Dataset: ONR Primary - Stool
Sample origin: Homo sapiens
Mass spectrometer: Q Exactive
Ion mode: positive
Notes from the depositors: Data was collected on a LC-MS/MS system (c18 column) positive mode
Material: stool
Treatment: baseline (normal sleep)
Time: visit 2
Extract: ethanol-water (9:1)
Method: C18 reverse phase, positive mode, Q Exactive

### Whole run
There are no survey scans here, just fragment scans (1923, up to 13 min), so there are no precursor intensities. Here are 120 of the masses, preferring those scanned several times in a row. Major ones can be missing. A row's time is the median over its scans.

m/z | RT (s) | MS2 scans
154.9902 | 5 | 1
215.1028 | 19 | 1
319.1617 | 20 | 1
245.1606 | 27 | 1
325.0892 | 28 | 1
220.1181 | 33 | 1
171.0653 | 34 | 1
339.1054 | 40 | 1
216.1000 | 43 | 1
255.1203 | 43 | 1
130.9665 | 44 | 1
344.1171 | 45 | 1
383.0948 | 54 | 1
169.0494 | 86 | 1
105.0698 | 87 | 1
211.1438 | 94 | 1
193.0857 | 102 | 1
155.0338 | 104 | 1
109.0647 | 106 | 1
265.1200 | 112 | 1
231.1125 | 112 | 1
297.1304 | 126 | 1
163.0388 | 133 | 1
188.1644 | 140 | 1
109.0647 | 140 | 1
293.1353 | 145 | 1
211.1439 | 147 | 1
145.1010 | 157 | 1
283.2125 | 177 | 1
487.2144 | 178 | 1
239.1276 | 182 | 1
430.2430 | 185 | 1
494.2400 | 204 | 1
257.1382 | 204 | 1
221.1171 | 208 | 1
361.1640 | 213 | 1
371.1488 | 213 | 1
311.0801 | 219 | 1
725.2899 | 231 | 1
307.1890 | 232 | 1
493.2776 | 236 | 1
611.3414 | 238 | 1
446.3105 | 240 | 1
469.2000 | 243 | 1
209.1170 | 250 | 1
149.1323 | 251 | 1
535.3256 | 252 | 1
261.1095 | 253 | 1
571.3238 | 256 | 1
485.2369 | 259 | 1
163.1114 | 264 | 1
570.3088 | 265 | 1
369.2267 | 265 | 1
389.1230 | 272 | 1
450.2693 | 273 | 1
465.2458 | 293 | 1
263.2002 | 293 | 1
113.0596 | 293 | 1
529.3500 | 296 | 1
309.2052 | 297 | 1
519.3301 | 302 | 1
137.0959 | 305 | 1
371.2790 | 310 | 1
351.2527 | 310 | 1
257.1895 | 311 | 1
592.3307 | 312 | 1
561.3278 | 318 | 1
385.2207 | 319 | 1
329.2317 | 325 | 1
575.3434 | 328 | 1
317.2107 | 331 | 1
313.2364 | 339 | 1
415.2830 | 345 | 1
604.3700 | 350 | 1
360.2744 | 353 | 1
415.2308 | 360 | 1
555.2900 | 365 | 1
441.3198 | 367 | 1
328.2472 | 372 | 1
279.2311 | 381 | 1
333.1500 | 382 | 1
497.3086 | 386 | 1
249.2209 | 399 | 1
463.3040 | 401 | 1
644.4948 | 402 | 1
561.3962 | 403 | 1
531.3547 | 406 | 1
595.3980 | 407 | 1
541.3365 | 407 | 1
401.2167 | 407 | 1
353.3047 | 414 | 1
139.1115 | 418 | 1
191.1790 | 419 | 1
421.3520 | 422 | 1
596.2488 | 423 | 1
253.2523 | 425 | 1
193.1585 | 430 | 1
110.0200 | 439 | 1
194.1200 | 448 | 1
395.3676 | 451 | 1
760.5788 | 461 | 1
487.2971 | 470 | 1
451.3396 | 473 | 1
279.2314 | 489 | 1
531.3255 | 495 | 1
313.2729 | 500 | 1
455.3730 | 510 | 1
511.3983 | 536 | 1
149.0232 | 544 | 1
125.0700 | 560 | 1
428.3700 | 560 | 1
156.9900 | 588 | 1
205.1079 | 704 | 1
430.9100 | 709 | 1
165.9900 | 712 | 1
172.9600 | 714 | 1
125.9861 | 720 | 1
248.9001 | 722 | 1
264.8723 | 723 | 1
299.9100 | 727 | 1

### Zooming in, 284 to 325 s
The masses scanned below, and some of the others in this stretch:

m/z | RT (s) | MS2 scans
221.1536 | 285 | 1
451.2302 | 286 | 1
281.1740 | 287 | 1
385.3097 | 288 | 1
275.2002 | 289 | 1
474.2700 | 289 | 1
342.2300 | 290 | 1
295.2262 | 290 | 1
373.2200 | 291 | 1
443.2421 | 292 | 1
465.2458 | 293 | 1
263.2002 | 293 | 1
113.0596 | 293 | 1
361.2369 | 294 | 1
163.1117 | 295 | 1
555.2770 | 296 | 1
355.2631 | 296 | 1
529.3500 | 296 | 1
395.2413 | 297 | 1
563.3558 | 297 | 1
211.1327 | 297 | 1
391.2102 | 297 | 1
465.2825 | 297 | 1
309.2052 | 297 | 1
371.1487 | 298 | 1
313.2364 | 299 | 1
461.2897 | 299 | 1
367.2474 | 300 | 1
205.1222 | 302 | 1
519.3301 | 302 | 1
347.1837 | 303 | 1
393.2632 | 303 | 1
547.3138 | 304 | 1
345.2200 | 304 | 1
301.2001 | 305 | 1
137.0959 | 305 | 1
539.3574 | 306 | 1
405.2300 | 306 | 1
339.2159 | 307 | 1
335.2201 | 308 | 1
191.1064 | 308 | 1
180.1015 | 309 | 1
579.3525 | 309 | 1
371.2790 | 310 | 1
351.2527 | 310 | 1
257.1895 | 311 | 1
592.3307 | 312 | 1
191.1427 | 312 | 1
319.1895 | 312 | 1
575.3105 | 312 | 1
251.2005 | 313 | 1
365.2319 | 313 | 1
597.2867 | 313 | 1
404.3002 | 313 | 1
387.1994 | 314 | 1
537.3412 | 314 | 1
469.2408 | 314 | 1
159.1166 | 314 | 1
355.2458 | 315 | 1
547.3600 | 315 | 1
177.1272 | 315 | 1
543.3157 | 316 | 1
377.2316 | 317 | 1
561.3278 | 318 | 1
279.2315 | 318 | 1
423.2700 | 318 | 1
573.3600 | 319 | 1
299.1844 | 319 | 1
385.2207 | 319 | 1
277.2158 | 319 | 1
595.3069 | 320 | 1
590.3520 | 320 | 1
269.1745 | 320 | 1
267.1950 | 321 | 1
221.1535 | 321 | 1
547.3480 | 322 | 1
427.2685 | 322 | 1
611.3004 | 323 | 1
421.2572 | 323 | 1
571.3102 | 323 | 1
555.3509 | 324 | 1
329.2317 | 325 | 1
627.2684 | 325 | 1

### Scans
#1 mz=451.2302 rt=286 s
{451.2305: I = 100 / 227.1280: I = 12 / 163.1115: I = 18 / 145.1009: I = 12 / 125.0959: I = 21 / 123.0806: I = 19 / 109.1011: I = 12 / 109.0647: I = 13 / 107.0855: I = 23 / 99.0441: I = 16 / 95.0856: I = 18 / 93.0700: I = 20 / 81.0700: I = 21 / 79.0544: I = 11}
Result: The ion is C22H36NaO8+. This ion alone may not settle the call. Confidence 0.96.

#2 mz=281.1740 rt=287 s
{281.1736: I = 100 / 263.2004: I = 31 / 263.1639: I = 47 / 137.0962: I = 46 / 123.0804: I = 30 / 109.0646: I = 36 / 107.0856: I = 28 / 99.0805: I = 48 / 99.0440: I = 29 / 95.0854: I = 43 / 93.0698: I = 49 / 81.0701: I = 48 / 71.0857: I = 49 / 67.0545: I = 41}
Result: The ion is C16H25O4+. This ion alone may not settle the call. Confidence 0.97.

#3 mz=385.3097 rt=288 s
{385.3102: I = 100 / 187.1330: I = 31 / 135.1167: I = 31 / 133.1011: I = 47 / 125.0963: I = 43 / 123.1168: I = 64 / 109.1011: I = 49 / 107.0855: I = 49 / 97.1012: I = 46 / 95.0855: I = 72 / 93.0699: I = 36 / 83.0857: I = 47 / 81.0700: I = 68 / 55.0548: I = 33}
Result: Fragments: 123.1168 C9H15+, 109.1011 C8H13+, 95.0855 C7H11+, 81.0700 C6H9+. The ion is C26H41O2+. Confidence 1.00. Class: Steroids and steroid derivatives.

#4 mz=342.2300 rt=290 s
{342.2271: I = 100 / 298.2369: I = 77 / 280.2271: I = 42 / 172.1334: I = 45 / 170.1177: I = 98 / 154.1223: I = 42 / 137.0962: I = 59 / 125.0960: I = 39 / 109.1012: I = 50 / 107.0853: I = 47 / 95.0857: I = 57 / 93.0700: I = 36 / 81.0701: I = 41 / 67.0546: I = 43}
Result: Fragments with one fitting formula: 137.0962 C9H13O+, 109.1012 C8H13+, 107.0853 C8H11+, 95.0857 C7H11+, 67.0546 C5H7+.

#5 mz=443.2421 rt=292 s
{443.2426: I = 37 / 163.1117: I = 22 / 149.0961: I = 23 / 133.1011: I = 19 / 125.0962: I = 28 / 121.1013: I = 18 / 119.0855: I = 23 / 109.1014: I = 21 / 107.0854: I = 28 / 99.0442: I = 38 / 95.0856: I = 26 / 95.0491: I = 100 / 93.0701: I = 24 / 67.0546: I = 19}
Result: Assigned product ions: 125.0962 C8H13O+, 107.0854 C8H11+, 99.0442 C5H7O2+, 95.0856 C7H11+, 95.0491 C6H7O+, 93.0701 C7H9+. The ion is C26H35O6+. Confidence 1.00.

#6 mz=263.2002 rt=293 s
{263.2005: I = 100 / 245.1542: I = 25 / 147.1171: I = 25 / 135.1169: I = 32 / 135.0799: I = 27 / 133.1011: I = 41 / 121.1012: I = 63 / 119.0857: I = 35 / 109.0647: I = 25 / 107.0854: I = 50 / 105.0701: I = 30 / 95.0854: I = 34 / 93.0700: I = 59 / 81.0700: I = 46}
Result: Fragment formulas: 133.1011 C10H13+, 119.0857 C9H11+, 107.0854 C8H11+, 95.0854 C7H11+, 93.0700 C7H9+, 81.0700 C6H9+. The ion is C17H27O2+. Confidence 1.00.

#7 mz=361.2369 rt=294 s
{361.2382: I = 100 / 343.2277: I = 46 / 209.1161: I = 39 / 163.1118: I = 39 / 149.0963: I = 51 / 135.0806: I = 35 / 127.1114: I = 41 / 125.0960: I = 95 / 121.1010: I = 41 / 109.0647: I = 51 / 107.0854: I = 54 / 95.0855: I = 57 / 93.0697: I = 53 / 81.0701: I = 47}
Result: Fragments: 125.0960 C8H13O+, 95.0855 C7H11+. The ion is C22H33O4+. Confidence 0.97.

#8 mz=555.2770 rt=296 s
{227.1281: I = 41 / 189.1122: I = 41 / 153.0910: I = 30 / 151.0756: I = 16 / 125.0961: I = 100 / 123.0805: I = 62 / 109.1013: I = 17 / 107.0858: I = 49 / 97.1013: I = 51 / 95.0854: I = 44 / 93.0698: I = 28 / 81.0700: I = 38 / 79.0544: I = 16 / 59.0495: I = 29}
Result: Fragments with one fitting formula: 125.0961 C8H13O+, 123.0805 C8H11O+, 107.0858 C8H11+, 97.1013 C7H13+, 95.0854 C7H11+. Candidate ion formulas, none certain: C26H44NaO11+ 0.36.

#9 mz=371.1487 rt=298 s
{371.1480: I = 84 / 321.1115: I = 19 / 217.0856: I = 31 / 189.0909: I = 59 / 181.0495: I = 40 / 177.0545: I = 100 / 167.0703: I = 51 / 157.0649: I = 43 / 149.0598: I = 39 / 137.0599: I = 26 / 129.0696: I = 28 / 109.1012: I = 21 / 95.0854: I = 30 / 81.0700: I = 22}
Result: The ion is C21H23O6+. Confidence 1.00.

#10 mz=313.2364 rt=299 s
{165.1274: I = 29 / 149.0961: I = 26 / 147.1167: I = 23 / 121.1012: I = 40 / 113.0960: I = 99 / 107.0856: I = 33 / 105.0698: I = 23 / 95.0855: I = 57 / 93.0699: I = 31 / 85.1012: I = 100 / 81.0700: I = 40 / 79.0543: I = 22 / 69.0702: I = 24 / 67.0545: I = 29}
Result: Assigned ions: 113.0960 C7H13O+, 107.0856 C8H11+, 95.0855 C7H11+, 93.0699 C7H9+, 85.1012 C6H13+, 81.0700 C6H9+. The ion is C18H33O4+. Confidence 0.99.
Structure candidates for C18H32O4 [M+H]+, most likely first: 10,12-dioxooctadecanoic acid, CCCCCCC(=O)CC(=O)CCCCCCCCC(=O)O (13%) | other (87%)

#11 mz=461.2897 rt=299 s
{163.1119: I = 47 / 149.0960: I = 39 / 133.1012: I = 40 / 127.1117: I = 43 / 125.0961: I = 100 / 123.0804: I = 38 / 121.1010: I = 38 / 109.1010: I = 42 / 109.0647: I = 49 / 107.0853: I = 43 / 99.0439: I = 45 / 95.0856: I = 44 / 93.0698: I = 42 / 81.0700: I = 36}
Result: Fragments: 125.0961 C8H13O+, 109.0647 C7H9O+. The ion is C27H41O6+. Confidence 0.93.

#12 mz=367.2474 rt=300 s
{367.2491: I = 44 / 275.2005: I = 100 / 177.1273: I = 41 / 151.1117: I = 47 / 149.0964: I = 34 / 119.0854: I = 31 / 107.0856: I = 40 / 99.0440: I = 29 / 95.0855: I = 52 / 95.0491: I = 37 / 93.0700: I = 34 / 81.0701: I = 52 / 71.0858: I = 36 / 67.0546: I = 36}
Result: Assigned ions: 275.2005 C18H27O2+, 177.1273 C12H17O+, 151.1117 C10H15O+, 107.0856 C8H11+, 95.0855 C7H11+, 81.0701 C6H9+. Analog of MG 18:3; mass difference +13.9793, +O -H2. 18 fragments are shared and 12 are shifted. So [M+H]+ of C21H34O5. The scaffold is a hypothesis.

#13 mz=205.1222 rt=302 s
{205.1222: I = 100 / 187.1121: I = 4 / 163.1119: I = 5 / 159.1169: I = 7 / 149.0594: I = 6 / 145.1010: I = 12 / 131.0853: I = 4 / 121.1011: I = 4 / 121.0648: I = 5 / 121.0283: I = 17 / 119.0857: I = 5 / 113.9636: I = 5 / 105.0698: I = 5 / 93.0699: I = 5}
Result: Fragment formulas: 145.1010 C11H13+, 121.0283 C7H5O2+. The ion is C13H17O2+. Confidence 1.00.

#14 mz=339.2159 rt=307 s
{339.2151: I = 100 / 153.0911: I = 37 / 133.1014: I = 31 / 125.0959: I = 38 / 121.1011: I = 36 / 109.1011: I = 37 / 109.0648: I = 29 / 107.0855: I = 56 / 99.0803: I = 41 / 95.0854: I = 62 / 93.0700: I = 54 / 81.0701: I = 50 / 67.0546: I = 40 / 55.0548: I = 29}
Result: The ion is C19H31O5+. This ion alone may not settle the call. Confidence 0.97.

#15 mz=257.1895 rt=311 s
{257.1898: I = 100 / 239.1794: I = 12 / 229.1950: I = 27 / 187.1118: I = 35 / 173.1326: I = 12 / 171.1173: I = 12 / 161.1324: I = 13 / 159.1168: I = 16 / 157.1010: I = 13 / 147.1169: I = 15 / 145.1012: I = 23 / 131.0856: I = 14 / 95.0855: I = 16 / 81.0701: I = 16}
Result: Fragment formulas: 229.1950 C17H25+, 187.1118 C13H15O+. The ion is C18H25O+. Confidence 1.00.

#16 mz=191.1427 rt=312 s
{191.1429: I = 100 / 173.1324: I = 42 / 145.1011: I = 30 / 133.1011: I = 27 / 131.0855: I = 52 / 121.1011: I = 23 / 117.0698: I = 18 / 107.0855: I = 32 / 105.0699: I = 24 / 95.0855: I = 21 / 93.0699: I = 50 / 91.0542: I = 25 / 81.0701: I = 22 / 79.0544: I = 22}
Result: Fragment formulas: 173.1324 C13H17+, 145.1011 C11H13+, 133.1011 C10H13+, 131.0855 C10H11+, 107.0855 C8H11+, 93.0699 C7H9+. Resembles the [M+H-2H2O]+ spectrum of Dihydrojasmonic Acid (CCCCCC1C(=O)CCC1CC(=O)O, m/z 177.1274); the precursor differs by +CH2. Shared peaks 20, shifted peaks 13. Ion formula C13H19O+. Likely change: one more CH2 (methylated form or homolog). The link is tentative.

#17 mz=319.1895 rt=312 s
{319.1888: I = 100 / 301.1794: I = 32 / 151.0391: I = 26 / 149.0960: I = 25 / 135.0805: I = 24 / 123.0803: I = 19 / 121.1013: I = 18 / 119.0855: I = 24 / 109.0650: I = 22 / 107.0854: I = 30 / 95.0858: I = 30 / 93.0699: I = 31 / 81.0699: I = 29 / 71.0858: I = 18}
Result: The ion is C19H27O4+. Confidence 0.93.

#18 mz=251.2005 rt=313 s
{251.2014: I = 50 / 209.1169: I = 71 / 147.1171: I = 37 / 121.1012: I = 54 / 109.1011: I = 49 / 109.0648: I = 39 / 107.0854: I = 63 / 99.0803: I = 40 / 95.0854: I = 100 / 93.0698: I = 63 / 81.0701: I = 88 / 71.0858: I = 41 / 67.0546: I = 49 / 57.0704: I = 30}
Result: C16H27O2+; most likely C16H26O2 as [M+H]+. No structure assigned. A better scan would help confirm this. Confidence 0.79.

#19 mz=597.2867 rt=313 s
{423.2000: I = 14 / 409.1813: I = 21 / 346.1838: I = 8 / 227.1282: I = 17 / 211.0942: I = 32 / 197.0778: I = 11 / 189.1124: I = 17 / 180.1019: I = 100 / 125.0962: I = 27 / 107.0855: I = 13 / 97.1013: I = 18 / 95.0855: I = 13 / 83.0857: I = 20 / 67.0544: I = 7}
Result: Peaks explained: 211.0942 C9H16NaO4+, 125.0962 C8H13O+, 83.0857 C6H11+. Ion formula probably C28H46NaO12+. Confidence 0.56.

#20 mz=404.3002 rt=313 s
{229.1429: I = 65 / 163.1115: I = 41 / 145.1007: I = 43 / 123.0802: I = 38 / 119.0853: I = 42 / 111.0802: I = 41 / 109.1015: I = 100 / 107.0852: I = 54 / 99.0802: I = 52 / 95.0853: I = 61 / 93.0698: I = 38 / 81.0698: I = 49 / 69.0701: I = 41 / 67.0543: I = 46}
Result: Peaks explained: 229.1429 C12H21O4+, 109.1015 C8H13+. C21H42NO6+; most likely C21H38O6 as [M+NH4]+. No structure assigned. Confidence 0.98.

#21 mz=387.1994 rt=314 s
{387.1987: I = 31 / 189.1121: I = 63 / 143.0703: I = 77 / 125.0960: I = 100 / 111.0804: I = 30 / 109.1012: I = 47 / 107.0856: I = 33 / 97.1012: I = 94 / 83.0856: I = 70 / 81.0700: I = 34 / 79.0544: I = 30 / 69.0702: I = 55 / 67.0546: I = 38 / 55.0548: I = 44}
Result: Peaks explained: 143.0703 C7H11O3+, 125.0960 C8H13O+, 97.1012 C7H13+, 83.0856 C6H11+. C19H31O8+; most likely C19H30O8 as [M+H]+. No structure assigned. Confidence 0.76.

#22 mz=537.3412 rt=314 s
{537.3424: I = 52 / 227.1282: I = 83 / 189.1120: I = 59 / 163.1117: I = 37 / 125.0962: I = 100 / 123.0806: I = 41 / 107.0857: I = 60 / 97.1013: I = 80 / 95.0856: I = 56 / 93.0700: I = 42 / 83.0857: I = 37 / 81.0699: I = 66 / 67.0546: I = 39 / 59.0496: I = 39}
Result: Fragments: 227.1282 C12H19O4+, 189.1120 C9H17O4+, 125.0962 C8H13O+, 107.0857 C8H11+, 97.1013 C7H13+, 81.0699 C6H9+. The ion is C30H49O8+. Confidence 0.93.

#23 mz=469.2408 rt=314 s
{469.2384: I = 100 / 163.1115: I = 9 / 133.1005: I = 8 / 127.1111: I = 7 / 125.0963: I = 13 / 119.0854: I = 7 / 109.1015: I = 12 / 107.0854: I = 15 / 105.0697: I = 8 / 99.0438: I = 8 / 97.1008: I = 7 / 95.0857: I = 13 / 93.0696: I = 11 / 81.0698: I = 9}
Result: Ion formula probably C22H38NaO9+.

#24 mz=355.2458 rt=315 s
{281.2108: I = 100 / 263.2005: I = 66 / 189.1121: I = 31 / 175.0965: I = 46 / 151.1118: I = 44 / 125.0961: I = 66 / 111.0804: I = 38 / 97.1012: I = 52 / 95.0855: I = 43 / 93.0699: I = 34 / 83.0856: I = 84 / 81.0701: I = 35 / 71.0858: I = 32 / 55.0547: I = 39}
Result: Ion formula probably C20H35O5+. A better scan would help confirm this. Confidence 0.73.

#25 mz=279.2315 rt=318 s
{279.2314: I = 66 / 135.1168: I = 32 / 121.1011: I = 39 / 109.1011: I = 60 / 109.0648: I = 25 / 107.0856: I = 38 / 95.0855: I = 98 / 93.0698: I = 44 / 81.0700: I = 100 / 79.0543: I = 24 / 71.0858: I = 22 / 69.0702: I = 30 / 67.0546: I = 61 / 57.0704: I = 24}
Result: The ion is C18H31O2+. Confidence 1.00. Class: Fatty Acyls.

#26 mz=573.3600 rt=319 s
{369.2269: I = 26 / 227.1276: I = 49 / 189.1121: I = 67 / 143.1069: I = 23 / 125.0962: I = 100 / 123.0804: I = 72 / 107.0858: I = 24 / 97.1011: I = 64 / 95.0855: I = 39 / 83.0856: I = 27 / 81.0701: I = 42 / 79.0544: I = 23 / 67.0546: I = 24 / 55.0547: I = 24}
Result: Ion formula probably C30H53O10+. This ion alone may not settle the call. Confidence 0.51.

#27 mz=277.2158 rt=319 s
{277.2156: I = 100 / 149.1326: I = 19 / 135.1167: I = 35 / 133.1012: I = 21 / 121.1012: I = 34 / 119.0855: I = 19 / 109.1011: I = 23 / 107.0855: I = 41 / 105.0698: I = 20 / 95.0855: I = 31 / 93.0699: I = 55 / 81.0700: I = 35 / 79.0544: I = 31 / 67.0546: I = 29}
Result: Peaks explained: 107.0855 C8H11+, 93.0699 C7H9+, 81.0700 C6H9+. The ion is C18H29O2+. Confidence 1.00.

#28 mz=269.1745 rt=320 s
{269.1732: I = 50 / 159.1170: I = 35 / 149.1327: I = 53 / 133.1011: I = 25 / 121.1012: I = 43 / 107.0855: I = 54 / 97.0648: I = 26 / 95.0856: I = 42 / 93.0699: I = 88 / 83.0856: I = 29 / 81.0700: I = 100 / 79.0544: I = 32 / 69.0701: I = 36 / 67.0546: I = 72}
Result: Assigned ions: 107.0855 C8H11+, 93.0699 C7H9+, 81.0700 C6H9+, 67.0546 C5H7+. The ion is C15H25O4+. Confidence 1.00.

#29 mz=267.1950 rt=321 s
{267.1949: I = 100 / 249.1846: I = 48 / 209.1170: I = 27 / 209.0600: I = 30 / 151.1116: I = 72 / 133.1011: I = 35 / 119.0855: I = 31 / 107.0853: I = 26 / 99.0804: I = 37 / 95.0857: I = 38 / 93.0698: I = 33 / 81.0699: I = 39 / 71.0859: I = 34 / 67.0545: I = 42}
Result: Peaks explained: 249.1846 C16H25O2+, 151.1116 C10H15O+, 99.0804 C6H11O+, 95.0857 C7H11+, 81.0699 C6H9+, 67.0545 C5H7+. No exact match. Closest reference: FA 18:3;O2 ([M+H-H2O]+ 293.2111), shifted by -26.0157 (-C2H2). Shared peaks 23, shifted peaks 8. Ion formula C16H27O3+. Treat the relationship as a lead only.

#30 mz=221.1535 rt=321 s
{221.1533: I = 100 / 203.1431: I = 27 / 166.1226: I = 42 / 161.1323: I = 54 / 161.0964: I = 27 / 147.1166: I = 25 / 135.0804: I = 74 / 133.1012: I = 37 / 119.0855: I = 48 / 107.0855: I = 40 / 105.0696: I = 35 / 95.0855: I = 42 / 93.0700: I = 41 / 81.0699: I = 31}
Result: Assigned product ions: 161.1323 C12H17+, 135.0804 C9H11O+, 119.0855 C9H11+, 107.0855 C8H11+, 95.0855 C7H11+, 93.0700 C7H9+. The ion is C14H21O2+. Confidence 1.00.

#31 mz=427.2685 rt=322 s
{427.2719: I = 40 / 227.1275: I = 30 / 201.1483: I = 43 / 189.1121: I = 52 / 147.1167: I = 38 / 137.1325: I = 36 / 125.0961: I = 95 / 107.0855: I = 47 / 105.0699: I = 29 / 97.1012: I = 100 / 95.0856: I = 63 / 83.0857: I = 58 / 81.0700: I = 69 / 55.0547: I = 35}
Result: Fragments: 125.0961 C8H13O+, 97.1012 C7H13+. C23H39O7+; most likely C23H38O7 as [M+H]+. No structure assigned. Confidence 0.72.

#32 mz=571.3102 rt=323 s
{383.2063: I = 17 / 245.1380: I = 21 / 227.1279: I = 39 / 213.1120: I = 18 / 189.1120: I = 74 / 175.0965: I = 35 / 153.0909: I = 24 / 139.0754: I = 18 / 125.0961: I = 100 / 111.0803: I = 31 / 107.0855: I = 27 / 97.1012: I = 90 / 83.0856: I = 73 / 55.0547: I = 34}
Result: Assigned ions: 125.0961 C8H13O+, 97.1012 C7H13+. Ion formula probably C29H47O11+. Confidence 0.78.

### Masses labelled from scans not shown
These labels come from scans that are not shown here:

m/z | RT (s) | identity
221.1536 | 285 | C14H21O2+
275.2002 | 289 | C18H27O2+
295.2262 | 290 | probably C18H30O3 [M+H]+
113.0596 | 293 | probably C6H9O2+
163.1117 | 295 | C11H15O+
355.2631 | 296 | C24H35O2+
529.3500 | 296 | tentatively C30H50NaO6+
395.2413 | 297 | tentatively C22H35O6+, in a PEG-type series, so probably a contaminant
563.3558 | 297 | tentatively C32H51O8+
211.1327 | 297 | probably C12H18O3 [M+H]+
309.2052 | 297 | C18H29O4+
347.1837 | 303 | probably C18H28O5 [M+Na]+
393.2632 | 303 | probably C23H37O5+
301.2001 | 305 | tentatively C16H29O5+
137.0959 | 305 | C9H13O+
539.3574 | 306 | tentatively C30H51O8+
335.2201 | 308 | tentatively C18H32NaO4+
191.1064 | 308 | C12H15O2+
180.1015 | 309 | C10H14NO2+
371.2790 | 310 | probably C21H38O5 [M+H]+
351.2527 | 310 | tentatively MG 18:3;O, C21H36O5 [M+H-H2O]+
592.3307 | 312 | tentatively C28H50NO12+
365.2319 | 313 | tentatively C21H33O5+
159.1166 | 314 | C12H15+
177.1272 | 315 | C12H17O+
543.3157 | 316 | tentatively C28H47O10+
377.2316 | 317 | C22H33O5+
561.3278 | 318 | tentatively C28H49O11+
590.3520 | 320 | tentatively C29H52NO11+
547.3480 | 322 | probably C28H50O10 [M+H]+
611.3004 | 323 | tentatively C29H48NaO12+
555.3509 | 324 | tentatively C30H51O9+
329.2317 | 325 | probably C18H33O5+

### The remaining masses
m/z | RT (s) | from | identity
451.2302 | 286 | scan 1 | probably C22H36NaO8+
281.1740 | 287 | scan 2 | probably C16H25O4+
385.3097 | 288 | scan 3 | C26H41O2+
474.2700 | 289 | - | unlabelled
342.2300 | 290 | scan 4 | unlabelled
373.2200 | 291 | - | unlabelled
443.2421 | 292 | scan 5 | C26H35O6+
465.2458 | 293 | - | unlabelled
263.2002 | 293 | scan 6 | C17H27O2+
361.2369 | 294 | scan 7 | C22H33O4+
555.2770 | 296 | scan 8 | unlabelled
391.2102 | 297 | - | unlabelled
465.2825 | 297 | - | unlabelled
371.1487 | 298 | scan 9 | C21H23O6+
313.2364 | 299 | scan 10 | C18H33O4+
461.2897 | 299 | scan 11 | C27H41O6+
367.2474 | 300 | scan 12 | probably C21H34O5 [M+H]+
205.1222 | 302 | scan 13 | C13H17O2+
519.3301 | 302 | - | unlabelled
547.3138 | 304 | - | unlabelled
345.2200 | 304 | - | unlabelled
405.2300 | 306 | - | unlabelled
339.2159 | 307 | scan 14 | probably C19H31O5+
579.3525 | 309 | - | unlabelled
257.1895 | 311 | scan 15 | C18H25O+
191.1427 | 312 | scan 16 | C13H19O+
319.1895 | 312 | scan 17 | C19H27O4+
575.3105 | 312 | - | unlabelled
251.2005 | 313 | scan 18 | probably C16H26O2 [M+H]+
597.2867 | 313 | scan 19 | tentatively C28H46NaO12+
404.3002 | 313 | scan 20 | probably C21H38O6 [M+NH4]+
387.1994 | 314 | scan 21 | probably C19H30O8 [M+H]+
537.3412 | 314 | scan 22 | C30H49O8+
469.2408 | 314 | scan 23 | tentatively C22H38NaO9+
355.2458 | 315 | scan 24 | tentatively C20H35O5+
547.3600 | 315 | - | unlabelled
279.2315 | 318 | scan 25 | C18H31O2+
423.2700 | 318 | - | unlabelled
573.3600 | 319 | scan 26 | tentatively C30H53O10+
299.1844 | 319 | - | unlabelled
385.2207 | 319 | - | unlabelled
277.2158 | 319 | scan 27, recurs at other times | C18H29O2+ (perhaps background, or a peak's tail)
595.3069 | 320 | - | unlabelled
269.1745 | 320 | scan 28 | C15H25O4+
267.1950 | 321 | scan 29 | C16H27O3+
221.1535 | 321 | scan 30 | C14H21O2+
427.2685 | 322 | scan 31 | probably C23H38O7 [M+H]+
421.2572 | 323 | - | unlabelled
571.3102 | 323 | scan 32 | tentatively C29H47O11+
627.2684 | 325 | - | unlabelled